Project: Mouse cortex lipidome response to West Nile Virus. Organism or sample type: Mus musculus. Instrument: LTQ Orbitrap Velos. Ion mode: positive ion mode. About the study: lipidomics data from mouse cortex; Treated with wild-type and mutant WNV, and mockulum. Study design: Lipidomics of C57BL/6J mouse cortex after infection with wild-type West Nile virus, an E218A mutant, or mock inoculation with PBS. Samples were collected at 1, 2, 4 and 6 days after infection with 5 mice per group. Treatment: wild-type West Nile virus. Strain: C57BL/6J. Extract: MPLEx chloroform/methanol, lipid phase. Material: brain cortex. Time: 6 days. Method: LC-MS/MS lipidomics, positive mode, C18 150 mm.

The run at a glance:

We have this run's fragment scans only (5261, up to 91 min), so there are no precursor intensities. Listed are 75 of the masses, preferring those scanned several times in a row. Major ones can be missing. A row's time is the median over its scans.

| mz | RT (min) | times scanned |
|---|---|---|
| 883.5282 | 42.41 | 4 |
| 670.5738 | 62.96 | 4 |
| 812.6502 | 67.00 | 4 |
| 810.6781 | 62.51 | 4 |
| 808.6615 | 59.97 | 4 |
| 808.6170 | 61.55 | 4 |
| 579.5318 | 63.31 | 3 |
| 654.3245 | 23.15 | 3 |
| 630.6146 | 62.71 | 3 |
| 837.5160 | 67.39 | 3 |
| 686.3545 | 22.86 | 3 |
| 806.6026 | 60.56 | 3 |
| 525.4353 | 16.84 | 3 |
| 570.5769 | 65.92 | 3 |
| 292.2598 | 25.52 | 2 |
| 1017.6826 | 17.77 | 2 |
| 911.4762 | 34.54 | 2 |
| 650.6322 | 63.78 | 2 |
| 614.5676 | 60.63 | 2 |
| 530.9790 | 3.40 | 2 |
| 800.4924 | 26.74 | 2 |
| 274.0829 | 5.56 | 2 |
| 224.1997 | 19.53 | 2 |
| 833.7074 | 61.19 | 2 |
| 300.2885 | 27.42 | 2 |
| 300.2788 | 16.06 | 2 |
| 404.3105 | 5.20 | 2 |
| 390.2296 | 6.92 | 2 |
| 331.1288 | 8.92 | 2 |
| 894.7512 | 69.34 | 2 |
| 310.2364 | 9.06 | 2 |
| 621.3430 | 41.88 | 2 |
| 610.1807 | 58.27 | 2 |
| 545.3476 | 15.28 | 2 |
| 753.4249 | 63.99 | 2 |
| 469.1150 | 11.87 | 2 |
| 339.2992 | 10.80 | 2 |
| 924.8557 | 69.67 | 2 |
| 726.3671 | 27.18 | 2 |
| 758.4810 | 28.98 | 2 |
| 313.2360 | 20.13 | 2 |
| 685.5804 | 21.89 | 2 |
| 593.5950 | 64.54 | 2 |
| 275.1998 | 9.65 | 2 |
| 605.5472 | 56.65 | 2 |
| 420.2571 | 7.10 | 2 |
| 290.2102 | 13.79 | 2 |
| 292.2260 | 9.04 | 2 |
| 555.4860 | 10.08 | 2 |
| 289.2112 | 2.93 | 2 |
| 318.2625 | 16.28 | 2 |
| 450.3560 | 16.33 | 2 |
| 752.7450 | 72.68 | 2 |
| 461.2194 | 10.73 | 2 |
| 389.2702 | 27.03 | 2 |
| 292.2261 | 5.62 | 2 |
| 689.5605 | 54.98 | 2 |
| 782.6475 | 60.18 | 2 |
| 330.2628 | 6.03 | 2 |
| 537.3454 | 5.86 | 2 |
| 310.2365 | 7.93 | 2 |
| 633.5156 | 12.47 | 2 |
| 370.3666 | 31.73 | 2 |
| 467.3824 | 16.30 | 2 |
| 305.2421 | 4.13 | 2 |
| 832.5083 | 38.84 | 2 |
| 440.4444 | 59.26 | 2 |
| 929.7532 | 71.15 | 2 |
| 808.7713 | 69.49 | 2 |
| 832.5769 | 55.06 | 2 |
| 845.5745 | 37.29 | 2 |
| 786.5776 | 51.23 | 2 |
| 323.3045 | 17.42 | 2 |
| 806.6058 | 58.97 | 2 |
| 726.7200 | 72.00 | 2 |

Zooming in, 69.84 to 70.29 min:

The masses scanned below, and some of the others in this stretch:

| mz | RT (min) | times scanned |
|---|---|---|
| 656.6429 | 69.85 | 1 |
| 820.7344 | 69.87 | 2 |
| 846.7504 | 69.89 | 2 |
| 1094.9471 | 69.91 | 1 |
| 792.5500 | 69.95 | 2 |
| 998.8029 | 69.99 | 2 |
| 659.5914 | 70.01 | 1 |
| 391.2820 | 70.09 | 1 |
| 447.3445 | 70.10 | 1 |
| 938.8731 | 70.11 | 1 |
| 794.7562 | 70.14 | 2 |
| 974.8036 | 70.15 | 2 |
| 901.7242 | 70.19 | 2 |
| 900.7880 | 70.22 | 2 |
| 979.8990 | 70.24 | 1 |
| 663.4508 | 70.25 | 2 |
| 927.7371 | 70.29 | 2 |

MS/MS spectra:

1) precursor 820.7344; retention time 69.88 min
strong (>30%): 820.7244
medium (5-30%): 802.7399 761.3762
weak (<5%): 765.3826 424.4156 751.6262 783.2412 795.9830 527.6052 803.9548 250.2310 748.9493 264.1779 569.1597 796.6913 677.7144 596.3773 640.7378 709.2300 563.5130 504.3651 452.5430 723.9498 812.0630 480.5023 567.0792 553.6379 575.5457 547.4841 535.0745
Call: Ion formula C51H98NO6+; adduct and structure open. This scan alone may not settle the call.

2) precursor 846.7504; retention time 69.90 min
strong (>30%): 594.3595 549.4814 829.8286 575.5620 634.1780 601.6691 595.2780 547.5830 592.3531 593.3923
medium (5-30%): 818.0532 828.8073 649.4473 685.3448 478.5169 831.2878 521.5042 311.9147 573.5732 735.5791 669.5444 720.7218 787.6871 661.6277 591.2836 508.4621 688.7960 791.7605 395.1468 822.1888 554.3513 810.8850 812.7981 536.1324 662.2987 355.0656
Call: Ion formula probably C53H100NO6+.

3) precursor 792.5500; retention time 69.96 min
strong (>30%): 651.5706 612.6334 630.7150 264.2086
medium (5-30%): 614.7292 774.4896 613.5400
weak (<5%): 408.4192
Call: Ion formula probably C45H79NO8P+.

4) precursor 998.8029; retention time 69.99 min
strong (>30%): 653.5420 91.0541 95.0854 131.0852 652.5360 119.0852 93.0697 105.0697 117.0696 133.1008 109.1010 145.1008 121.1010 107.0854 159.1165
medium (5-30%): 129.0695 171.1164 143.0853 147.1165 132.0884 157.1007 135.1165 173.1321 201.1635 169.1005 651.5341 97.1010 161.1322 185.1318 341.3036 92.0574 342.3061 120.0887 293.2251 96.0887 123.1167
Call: Ion formula probably C65H106NO6+. Likely class: Glycerolipids. The selected precursor is its M+2 isotope peak.

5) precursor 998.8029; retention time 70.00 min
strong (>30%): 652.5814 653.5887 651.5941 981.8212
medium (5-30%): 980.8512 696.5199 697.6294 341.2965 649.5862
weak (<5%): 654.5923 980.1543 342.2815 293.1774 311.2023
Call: Ion formula C65H106NO6+; adduct and structure open. Likely class: Glycerolipids. The selected precursor is its M+2 isotope peak.

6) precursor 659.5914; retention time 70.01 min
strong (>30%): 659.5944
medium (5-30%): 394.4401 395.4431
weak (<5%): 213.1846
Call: Ion formula probably C41H80NaO4+. Another ion of the same compound would help confirm this.

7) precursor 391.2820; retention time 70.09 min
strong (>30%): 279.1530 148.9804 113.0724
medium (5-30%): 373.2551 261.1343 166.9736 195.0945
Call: Ion formula probably C24H39O4+. This scan alone may not settle the call. Much of the strong signal is not assigned to this ion.

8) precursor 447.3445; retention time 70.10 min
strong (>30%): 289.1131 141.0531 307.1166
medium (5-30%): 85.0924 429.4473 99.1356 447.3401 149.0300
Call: Ion formula probably C28H47O4+. This scan alone may not settle the call. Much of the strong signal is not assigned to this ion.

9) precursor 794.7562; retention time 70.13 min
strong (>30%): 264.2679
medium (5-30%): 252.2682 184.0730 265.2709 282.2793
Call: Likely formula C50H99NO5 ([M+H]+, ion C50H100NO5+).
Peak formulas, by exact mass:
252.2682: C17H34N+
264.2679: C18H34N+
282.2793: C18H36NO+
Candidates for C50H99NO5 [M+H]+, with the chance of each:
17% CCCCCCCCCCCCCC=CC(O)C(CO)NC(=O)CCCCCCCCCCCCCCCOCCCCCCCCCCCCCCCCO
4% CCCCCCCCCCCCCC=CC(O)C(CO)NC(=O)CCCCCCCCCCCCCCCCCCCCCCCCCCCCCOCCO (in silico)
79% not listed

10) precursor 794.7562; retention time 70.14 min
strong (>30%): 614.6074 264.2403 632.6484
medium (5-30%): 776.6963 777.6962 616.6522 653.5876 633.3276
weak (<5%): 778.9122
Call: Ion formula C50H100NO5+; adduct and structure open.
Peak formulas, by exact mass:
614.6074: C38H80NO4+ loss of C12H20O

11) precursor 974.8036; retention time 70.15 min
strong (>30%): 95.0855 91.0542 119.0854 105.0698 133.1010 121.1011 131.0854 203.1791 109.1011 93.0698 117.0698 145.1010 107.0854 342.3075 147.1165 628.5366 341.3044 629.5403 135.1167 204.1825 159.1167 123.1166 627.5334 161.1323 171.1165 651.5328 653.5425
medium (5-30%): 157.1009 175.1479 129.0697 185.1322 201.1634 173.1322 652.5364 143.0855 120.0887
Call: Ion formula probably C63H106NO6+.

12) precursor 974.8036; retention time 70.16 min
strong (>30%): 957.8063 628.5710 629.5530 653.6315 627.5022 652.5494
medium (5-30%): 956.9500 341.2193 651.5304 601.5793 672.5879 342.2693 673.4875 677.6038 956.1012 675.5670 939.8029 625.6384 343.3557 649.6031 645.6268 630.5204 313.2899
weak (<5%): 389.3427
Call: Ion formula probably C63H106NO6+. The selected precursor is its M+2 isotope peak.

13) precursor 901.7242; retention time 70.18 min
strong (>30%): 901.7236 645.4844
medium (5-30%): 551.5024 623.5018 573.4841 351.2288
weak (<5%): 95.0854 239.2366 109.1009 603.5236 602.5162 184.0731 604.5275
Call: Ion formula probably C57H98NaO6+.
Peak formulas, by exact mass:
95.0854: C7H11+
109.1009: C8H13+
239.2366: C16H31O+
351.2288: C22H32NaO2+
645.4844: C41H66NaO4+
901.7236: C57H98NaO6+ precursor

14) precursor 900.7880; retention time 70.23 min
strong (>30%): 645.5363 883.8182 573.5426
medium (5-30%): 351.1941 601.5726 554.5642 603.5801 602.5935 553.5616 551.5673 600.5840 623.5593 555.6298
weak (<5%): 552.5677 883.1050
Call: Ion formula probably C57H104NO6+. The selected precursor is its M+2 isotope peak.

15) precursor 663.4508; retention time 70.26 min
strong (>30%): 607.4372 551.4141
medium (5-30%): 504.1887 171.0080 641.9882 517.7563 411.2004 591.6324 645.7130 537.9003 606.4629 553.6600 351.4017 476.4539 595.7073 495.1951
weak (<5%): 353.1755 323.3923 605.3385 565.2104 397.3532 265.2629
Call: Ion formula C42H64O4P+; adduct and structure open. This scan alone may not settle the call.

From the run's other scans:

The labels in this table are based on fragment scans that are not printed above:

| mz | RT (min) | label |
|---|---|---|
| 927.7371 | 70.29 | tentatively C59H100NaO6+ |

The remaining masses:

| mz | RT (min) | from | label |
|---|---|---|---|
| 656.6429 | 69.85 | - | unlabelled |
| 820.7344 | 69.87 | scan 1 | probably C51H98NO6+ |
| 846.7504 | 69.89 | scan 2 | tentatively C53H100NO6+ |
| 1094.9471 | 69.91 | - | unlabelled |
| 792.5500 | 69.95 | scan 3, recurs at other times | tentatively C45H79NO8P+ (perhaps background, or a peak's tail) |
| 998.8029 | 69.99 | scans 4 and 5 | perhaps an isotope peak of C65H106NO6+ |
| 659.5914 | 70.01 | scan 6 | tentatively C41H80NaO4+ |
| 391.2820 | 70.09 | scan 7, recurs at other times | tentatively C24H39O4+ (the spectrum may be mixed) (perhaps background, or a peak's tail) |
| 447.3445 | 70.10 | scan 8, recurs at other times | tentatively C28H47O4+ (the spectrum may be mixed) (perhaps background, or a peak's tail) |
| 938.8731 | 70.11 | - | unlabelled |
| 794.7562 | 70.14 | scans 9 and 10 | probably C50H99NO5 [M+H]+ |
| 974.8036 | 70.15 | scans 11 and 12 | perhaps an isotope peak of C63H106NO6+ |
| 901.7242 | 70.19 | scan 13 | tentatively C57H98NaO6+ |
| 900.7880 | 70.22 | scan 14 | perhaps an isotope peak of C57H104NO6+ |
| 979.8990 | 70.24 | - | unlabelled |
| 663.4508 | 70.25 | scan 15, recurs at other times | probably C42H64O4P+ (perhaps background, or a peak's tail) |